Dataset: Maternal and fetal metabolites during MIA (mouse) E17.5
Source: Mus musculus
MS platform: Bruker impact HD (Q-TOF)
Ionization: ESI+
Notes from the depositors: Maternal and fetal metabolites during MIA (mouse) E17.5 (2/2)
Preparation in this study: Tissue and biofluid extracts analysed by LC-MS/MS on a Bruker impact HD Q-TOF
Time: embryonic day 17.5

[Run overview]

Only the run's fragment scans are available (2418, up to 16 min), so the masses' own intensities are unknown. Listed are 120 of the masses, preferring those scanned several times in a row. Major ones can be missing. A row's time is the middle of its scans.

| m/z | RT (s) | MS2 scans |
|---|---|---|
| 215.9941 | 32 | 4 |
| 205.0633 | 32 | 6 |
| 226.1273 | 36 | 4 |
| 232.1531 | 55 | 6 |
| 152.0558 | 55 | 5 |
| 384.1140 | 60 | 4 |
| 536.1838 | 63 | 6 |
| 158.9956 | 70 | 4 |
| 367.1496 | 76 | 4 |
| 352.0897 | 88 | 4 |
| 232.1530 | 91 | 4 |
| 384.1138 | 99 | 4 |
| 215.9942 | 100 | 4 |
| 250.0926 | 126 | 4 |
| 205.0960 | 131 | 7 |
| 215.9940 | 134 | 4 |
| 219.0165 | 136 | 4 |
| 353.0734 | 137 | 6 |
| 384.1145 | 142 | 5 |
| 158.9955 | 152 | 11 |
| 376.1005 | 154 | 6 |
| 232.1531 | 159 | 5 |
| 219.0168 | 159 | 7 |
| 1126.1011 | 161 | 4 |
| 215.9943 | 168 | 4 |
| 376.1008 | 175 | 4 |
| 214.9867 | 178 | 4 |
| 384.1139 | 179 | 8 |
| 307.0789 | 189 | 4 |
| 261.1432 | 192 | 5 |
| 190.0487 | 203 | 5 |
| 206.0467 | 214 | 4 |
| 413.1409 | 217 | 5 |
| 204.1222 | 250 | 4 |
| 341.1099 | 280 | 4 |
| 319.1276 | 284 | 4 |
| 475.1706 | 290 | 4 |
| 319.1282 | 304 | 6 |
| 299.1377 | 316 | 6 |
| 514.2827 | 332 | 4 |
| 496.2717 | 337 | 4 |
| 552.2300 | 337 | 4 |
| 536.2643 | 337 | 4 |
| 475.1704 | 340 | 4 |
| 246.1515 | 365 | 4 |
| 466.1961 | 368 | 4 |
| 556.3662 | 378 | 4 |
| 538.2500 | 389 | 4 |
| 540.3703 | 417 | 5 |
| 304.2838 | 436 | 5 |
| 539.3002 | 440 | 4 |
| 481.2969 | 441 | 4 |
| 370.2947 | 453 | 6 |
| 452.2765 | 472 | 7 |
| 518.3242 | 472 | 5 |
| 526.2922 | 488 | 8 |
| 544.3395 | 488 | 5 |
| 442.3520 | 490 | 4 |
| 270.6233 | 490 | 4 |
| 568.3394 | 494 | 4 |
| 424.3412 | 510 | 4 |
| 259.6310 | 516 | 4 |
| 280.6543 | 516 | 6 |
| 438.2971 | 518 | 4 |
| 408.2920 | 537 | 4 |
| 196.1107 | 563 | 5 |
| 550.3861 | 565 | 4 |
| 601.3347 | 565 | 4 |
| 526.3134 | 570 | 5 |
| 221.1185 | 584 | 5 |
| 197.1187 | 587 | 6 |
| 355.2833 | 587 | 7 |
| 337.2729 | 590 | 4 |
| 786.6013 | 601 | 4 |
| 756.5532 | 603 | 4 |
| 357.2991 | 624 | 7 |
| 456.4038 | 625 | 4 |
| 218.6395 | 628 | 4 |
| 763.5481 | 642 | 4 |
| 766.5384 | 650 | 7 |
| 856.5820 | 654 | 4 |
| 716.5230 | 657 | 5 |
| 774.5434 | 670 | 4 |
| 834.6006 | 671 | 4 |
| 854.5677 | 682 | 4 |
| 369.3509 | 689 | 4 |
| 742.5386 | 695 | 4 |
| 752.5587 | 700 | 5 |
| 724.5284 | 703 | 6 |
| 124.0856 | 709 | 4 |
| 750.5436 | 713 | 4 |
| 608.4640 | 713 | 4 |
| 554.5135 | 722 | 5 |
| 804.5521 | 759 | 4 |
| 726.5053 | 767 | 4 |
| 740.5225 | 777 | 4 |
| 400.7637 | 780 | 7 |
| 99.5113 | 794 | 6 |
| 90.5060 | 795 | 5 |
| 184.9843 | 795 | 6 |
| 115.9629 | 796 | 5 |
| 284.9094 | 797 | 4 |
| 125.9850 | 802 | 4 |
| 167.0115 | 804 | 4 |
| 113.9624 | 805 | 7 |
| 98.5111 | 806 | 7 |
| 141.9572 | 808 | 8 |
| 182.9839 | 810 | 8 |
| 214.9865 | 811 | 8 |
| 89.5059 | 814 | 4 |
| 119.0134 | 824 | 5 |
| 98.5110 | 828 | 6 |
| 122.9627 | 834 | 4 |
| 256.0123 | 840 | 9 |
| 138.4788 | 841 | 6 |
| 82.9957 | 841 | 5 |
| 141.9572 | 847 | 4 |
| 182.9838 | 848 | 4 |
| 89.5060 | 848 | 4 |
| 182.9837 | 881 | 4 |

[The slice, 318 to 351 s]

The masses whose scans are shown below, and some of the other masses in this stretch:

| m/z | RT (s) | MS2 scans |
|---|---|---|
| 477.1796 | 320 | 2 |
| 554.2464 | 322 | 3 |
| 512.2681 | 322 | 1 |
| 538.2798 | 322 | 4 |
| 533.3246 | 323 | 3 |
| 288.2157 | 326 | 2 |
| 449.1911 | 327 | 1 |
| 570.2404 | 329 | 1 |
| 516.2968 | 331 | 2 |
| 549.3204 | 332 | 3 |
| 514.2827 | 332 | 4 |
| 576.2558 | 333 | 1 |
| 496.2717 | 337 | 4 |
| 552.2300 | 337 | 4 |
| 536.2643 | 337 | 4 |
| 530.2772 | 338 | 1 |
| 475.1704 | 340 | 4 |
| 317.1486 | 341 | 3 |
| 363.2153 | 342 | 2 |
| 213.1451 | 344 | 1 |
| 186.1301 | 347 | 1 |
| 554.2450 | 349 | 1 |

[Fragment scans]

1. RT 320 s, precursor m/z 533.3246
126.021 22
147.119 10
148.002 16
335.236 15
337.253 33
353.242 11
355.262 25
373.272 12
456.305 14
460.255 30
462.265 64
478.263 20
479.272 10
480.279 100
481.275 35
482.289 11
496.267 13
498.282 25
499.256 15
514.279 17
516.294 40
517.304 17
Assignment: Ion formula C26H49N2O7S+; adduct and structure open. Class: Steroids and steroid derivatives.
Annotated peaks:
126.021 C2H8NO3S+
147.119 C8H19S+
337.253 C21H37OS+
353.242 C19H33N2O4+
355.262 C24H35O2+
373.272 C24H37O3+
456.305 C25H44O7+•
460.255 C22H40N2O6S+•
462.265 C26H40NO4S+
516.294 C26H46NO7S+
517.304 C26H47NO7S+•

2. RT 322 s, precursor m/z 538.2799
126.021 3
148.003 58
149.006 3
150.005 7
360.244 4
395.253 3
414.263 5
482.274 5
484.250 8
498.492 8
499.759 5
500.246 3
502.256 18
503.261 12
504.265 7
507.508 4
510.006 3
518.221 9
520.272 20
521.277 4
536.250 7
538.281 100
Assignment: Ion formula C26H45NNaO7S+; adduct and structure open.

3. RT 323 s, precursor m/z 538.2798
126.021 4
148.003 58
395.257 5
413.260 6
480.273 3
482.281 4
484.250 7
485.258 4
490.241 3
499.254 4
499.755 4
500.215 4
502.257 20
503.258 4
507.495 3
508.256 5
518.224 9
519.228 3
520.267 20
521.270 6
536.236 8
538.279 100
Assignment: Ion formula C26H45NNaO7S+; adduct and structure open. This scan alone may not settle the call.
Annotated peaks:
126.021 C2H8NO3S+
520.267 C26H43NNaO6S+
538.279 C26H45NNaO7S+ (precursor)

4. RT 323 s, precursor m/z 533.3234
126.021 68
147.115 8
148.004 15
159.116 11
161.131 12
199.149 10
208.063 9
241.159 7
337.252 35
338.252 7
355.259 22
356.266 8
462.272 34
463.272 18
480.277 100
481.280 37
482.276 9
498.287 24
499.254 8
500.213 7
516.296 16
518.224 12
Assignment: [M+NH4]+ of C26H45NO7S; a weak lead is taurohyocholic acid, CC(CCC(=O)NCCS(=O)(=O)O)C1CCC2C3C(O)C(O)C4CC(O)CCC4(C)C3CCC12C or something close to it.
Annotated peaks:
126.021 C2H8NO3S+
147.115 C11H15+
159.116 C12H15+
161.131 C12H17+
208.063 C7H14NO4S+
338.252 C16H36NO6+
355.259 C24H35O2+
480.277 C26H42NO5S+
498.287 C26H44NO6S+
516.296 C26H46NO7S+

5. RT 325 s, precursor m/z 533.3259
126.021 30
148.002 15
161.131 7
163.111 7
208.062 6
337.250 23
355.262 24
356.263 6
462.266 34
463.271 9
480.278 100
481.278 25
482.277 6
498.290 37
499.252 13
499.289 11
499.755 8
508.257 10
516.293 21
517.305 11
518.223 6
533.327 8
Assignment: Ion formula C26H49N2O7S+; adduct and structure open.

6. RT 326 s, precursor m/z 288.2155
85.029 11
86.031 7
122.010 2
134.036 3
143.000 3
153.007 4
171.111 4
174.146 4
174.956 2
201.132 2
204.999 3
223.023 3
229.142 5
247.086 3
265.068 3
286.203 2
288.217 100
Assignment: Losses from the precursor: C3H9N to 229.142. Low-mass fragments fit 85.029 C4H5O2+.

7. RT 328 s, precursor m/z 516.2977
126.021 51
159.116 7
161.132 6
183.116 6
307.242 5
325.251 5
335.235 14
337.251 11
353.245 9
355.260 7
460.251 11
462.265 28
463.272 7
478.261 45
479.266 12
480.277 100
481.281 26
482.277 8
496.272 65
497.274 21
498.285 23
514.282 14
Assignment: Likely taurohyocholic acid, CC(CCC(=O)NCCS(=O)(=O)O)C1CCC2C3C(O)C(O)C4CC(O)CCC4(C)C3CCC12C or a close isomer (C26H45NO7S, [M+H]+).
Annotated peaks:
126.021 C2H8NO3S+
159.116 C12H15+
161.132 C12H17+
183.116 C14H15+
325.251 C23H33O+
335.235 C24H31O+
337.251 C24H33O+
353.245 C24H33O2+
355.260 C24H35O2+
462.265 C26H40NO4S+
480.277 C26H42NO5S+
498.285 C26H44NO6S+
Possible structures for C26H45NO7S [M+H]+ (probability):
0.15 taurohyocholic acid, CC(CCC(=O)NCCS(=O)(=O)O)C1CCC2C3C(O)C(O)C4CC(O)CCC4(C)C3CCC12C
0.05 CC(CCC(=O)NCCS(=O)(=O)O)C1CCC2C3CC(O)C4CC(O)CCC4(C)C3CC(O)C12C
0.03 CC(CCC(=O)NCCS(=O)(=O)O)C1CCC2C3(O)CCC4CC(O)CCC4(C)C3CC(O)C12C
0.77 not listed

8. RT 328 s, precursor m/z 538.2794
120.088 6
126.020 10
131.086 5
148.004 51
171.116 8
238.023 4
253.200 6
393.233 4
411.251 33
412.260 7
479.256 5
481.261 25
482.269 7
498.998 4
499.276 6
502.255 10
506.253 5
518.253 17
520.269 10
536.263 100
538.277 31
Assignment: Elutes with scan 4, and together they fit one molecule, C26H45NO7S, as [M+NH4]+ there and [M+Na]+ here. The ion is then C26H45NNaO7S+.
Annotated peaks:
126.020 C2H8NO3S+
148.004 C2H7NNaO3S+
171.116 C13H15+
412.260 C24H39NNaOS+
481.261 C26H41O6S+
506.253 C25H41NNaO6S+
520.269 C26H43NNaO6S+
538.277 C26H45NNaO7S+ (precursor)

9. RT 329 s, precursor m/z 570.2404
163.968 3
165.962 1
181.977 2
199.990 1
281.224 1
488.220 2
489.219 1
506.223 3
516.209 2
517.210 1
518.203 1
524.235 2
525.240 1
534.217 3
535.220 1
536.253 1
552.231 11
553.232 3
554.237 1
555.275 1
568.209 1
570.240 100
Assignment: Candidate ion formulas, none certain: C27H35F3N3O7+ 0.11. Losses from the precursor: 2 H2O to 534.217, CH2O2 to 524.235, CH2O2 + H2O to 506.223.

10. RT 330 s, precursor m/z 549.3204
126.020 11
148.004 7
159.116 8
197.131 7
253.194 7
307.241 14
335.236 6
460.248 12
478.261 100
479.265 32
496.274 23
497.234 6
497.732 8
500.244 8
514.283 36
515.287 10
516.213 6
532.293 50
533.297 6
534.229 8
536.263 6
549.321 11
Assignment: Best ion formula, uncertain: C26H49N2O8S+.
Annotated peaks:
159.116 C12H15+
197.131 C15H17+
253.194 C19H25+
460.248 C26H38NO4S+
478.261 C26H40NO5S+
514.283 C26H44NO7S+
532.293 C26H46NO8S+
549.321 C26H49N2O8S+ (precursor)
Possible structures for C26H45NO8S [M+NH4]+ (probability):
0.23 CC(CC(O)C(=O)NCCS(=O)(=O)O)C1CCC2C3C(O)CC4CC(O)CCC4(C)C3CC(O)C12C
0.77 not listed

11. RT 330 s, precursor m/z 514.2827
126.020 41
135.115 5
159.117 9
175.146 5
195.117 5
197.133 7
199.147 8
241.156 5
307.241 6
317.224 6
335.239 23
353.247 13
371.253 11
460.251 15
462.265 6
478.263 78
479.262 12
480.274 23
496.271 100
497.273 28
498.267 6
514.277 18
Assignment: C26H44NO7S+; most likely C26H43NO7S as [M+H]+. No structure assigned. Class: Steroids and steroid derivatives.
Annotated peaks:
126.020 C2H8NO3S+
135.115 C10H15+
175.146 C13H19+
195.117 C15H15+
199.147 C15H19+
241.156 C17H21O+
307.241 C23H31+
317.224 C24H29+
460.251 C26H38NO4S+
496.271 C26H42NO6S+
514.277 C26H44NO7S+ (precursor)
Possible structures for C26H43NO7S [M+H]+ (probability):
0.11 CC(CCC(=O)NCCS(=O)(=O)O)C1CCC2C3C(=O)C(O)C4CC(O)CCC4(C)C3CCC12C (in silico)
0.09 7-oxo-taurodeoxycholate, CC(CCC(=O)NCCS(=O)(=O)O)C1CCC2C3C(=O)CC4CC(O)CCC4(C)C3CC(O)C12C
0.80 not listed

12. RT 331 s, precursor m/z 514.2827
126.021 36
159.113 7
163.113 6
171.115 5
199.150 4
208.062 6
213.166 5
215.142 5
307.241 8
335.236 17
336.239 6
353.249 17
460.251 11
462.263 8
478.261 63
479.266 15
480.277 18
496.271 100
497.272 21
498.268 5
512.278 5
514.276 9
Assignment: C26H44NO7S+; most likely C26H43NO7S as [M+H]+. No structure assigned.
Annotated peaks:
126.021 C2H8NO3S+
199.150 C12H23S+
208.062 C7H14NO4S+
213.166 C13H25S+
215.142 C15H19O+
307.241 C23H31+
335.236 C24H31O+
353.249 C21H37O2S+
460.251 C26H38NO4S+
478.261 C26H40NO5S+
496.271 C26H42NO6S+
514.276 C26H44NO7S+ (precursor)
Possible structures for C26H43NO7S [M+H]+ (probability):
0.11 CC(CCC(=O)NCCS(=O)(=O)O)C1CCC2C3C(=O)C(O)C4CC(O)CCC4(C)C3CCC12C (in silico)
0.09 7-oxo-taurodeoxycholate, CC(CCC(=O)NCCS(=O)(=O)O)C1CCC2C3C(=O)CC4CC(O)CCC4(C)C3CC(O)C12C
0.80 not listed

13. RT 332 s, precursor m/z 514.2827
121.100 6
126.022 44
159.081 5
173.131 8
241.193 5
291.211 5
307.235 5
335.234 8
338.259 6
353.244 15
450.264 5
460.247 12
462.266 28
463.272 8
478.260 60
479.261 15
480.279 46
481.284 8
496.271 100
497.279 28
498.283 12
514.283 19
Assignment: C26H44NO7S+; most likely C26H43NO7S as [M+H]+. No structure assigned.
Annotated peaks:
121.100 C9H13+
126.022 C2H8NO3S+
173.131 C13H17+
241.193 C18H25+
291.211 C19H31S+
335.234 C24H31O+
353.244 C24H33O2+
450.264 C25H40NO4S+
460.247 C26H38NO4S+
478.260 C26H40NO5S+
496.271 C26H42NO6S+
497.279 C26H43NO6S+•
514.283 C26H44NO7S+ (precursor)
Possible structures for C26H43NO7S [M+H]+ (probability):
0.11 CC(CCC(=O)NCCS(=O)(=O)O)C1CCC2C3C(=O)C(O)C4CC(O)CCC4(C)C3CCC12C (in silico)
0.09 7-oxo-taurodeoxycholate, CC(CCC(=O)NCCS(=O)(=O)O)C1CCC2C3C(=O)CC4CC(O)CCC4(C)C3CC(O)C12C
0.80 not listed

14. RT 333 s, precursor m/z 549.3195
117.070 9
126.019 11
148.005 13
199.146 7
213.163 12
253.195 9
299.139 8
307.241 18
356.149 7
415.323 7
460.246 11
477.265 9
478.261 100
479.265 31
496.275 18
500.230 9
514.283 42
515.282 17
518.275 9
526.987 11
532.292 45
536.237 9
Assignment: Best ion formula, uncertain: C26H49N2O8S+.
Annotated peaks:
117.070 C9H9+
148.005 C4H6NO3S+
199.146 C15H19+
213.163 C16H21+
253.195 C19H25+
299.139 C14H23N2O3S+
415.323 C24H47O3S+
478.261 C26H40NO5S+
514.283 C26H44NO7S+
518.275 C25H44NO8S+
532.292 C26H46NO8S+
Possible structures for C26H45NO8S [M+NH4]+ (probability):
0.23 CC(CC(O)C(=O)NCCS(=O)(=O)O)C1CCC2C3C(O)CC4CC(O)CCC4(C)C3CC(O)C12C
0.77 not listed

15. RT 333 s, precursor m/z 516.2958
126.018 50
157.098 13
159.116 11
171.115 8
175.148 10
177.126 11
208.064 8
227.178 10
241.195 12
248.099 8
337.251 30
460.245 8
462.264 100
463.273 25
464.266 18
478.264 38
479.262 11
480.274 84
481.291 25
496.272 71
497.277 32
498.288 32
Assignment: Likely taurohyocholic acid, CC(CCC(=O)NCCS(=O)(=O)O)C1CCC2C3C(O)C(O)C4CC(O)CCC4(C)C3CCC12C or a close isomer (C26H45NO7S, [M+H]+).
Annotated peaks:
126.018 C5H4NO3+
159.116 C12H15+
171.115 C13H15+
175.148 C13H19+
177.126 C12H17O+
208.064 C7H14NO4S+
227.178 C17H23+
241.195 C18H25+
337.251 C24H33O+
462.264 C26H40NO4S+
463.273 C26H41NO4S+•
480.274 C26H42NO5S+
498.288 C26H44NO6S+
Possible structures for C26H45NO7S [M+H]+ (probability):
0.14 taurohyocholic acid, CC(CCC(=O)NCCS(=O)(=O)O)C1CCC2C3C(O)C(O)C4CC(O)CCC4(C)C3CCC12C
0.05 CC(CCC(=O)NCCS(=O)(=O)O)C1CCC2C3CC(O)C4CC(O)CCC4(C)C3CC(O)C12C
0.03 CC(CCC(=O)NCCS(=O)(=O)O)C1CCC2C3(O)CCC4CC(O)CCC4(C)C3CC(O)C12C
0.78 not listed

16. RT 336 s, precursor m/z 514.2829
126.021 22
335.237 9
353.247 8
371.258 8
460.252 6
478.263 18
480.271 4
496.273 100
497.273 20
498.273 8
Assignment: Ion formula C26H44NO7S+; adduct and structure open. Another ion of the same compound would help confirm this.

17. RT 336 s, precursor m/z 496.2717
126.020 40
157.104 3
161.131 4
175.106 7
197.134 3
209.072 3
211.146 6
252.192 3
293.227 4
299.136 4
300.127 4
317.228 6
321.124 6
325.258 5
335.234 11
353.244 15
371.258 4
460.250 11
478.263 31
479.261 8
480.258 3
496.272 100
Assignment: C26H42NO6S+; most likely C26H41NO6S as [M+H]+. No structure assigned.
Annotated peaks:
126.020 C2H8NO3S+
157.104 C9H17S+
161.131 C12H17+
197.134 C12H21S+
211.146 C16H19+
293.227 C19H33S+
317.228 C21H33S+
335.234 C24H31O+
353.244 C24H33O2+
460.250 C26H38NO4S+
496.272 C26H42NO6S+ (precursor)
Possible structures for C26H41NO6S [M+H]+ (probability):
0.10 CC(CCC(=O)NCCS(=O)(=O)O)C1CCC2C3CCC4CC(=O)CCC4(C)C3=CC(O)C12C (in silico)
0.04 CC(CCC(=O)NCCS(=O)(=O)O)C1CCC2C3C(=O)C=C4CC(O)CCC4(C)C3CCC12C (in silico)
0.04 CC(CCC(=O)NCCS(=O)(=O)O)C1CCC2C3=C(C(=O)CC21C)C1(C)CCC(O)CC1CC3 (in silico)
0.82 not listed

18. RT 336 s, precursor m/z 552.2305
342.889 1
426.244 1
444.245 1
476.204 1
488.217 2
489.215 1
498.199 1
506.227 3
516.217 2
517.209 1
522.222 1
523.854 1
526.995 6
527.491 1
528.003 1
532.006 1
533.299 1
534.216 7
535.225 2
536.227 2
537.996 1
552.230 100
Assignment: Losses from the precursor: H2O to 534.216.

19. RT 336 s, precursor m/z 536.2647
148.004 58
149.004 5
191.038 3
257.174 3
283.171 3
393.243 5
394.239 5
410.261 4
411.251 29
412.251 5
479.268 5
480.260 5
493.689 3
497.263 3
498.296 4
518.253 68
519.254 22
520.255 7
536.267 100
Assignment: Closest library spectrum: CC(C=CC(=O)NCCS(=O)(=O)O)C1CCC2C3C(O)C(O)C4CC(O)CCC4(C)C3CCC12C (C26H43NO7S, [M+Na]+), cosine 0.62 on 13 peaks; too weak to name it. Candidate ion formulas, none certain: C26H43NNaO7S+ 0.66. The first would be C26H43NO7S as [M+Na]+. Assuming C26H43NNaO7S+: fragments: 518.253 C26H41NNaO6S+, 412.251 C22H38NO4S+, 283.171 C16H27O2S+, 257.174 C14H25O4+, 148.004 C2H7NNaO3S+. Losses from the precursor: H2O to 518.253.

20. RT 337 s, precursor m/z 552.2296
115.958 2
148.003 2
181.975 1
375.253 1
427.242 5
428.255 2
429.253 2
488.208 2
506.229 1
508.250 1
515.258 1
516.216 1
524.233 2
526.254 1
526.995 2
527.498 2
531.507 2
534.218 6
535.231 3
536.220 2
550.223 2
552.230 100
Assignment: Losses from the precursor: H2O to 534.218, CO to 524.233.

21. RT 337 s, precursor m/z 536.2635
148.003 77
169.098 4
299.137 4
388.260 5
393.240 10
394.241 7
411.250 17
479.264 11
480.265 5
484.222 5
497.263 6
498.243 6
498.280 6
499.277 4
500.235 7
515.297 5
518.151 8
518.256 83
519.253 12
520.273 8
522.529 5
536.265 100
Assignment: C26H43NNaO7S+; most likely C26H43NO7S as [M+Na]+. No structure assigned.
Annotated peaks:
393.240 C21H38NaO3S+
536.265 C26H43NNaO7S+ (precursor)

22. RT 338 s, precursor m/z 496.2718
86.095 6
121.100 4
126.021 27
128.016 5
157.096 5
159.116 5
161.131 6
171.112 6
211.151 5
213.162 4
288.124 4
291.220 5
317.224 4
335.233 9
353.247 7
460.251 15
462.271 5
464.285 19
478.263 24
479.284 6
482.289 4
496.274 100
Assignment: Low-mass fragments fit 161.131 C12H17+, 159.116 C12H15+, 121.100 C9H13+.

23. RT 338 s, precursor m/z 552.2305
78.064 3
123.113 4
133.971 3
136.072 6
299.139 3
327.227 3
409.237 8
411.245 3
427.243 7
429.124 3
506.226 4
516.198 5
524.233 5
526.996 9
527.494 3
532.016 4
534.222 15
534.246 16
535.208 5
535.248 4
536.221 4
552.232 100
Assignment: Losses from the precursor: CO to 524.233.

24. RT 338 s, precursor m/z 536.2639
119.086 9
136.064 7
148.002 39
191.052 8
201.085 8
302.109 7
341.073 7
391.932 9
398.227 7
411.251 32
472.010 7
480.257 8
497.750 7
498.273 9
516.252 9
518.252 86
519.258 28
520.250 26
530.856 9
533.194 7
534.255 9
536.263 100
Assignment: C26H43NNaO7S+; most likely C26H43NO7S as [M+Na]+. No structure assigned.
Annotated peaks:
398.227 C22H33NNaO4+
518.252 C26H41NNaO6S+
536.263 C26H43NNaO7S+ (precursor)

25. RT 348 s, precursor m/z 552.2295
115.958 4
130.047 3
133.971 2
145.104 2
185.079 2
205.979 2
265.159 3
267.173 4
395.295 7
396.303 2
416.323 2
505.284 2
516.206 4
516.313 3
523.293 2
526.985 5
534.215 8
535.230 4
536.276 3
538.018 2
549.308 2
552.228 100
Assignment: Losses from the precursor: H2O to 534.215, 2 H2O to 516.206.

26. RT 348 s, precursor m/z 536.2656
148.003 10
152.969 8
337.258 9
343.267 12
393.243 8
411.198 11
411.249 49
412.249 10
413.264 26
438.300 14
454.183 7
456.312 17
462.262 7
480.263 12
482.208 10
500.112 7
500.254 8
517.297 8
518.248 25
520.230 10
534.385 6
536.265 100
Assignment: Best ion formula, uncertain: C26H43NNaO7S+.

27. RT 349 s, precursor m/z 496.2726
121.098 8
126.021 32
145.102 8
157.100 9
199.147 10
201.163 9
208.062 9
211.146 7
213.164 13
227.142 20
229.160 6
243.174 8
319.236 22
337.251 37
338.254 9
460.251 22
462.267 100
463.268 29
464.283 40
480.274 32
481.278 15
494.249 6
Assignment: Best ion formula, uncertain: C26H42NO6S+.

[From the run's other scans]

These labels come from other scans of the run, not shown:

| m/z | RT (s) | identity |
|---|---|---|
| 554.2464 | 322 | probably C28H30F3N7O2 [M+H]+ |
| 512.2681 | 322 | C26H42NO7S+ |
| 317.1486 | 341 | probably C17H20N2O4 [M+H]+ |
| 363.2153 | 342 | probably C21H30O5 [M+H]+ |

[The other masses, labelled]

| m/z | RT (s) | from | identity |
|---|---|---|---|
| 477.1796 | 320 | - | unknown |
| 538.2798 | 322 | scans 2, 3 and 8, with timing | probably [M+Na]+ of the molecule that gives 533.3246 (tentatively taurohyocholic acid or an isomer) |
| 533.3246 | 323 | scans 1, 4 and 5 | tentatively taurohyocholic acid or an isomer, C26H45NO7S [M+NH4]+ |
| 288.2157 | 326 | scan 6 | unknown |
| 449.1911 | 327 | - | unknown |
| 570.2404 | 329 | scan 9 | unknown |
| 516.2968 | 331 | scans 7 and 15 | likely taurohyocholic acid or an isomer, C26H45NO7S [M+H]+ |
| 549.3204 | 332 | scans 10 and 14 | tentatively C26H49N2O8S+ |
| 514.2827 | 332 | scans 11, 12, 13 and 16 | probably C26H43NO7S [M+H]+ |
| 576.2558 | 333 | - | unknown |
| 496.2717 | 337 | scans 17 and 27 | probably C26H41NO6S [M+H]+ |
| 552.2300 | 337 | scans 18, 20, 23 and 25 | unknown |
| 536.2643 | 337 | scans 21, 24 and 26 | probably C26H43NO7S [M+Na]+ |
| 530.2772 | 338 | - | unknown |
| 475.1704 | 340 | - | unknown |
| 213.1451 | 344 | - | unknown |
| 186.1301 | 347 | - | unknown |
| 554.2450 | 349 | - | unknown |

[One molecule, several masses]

- At 323 s, 2 masses probably come from one molecule, tentatively taurohyocholic acid or an isomer (C26H45NO7S): 533.3246 [M+NH4]+ and 538.2798 [M+Na]+.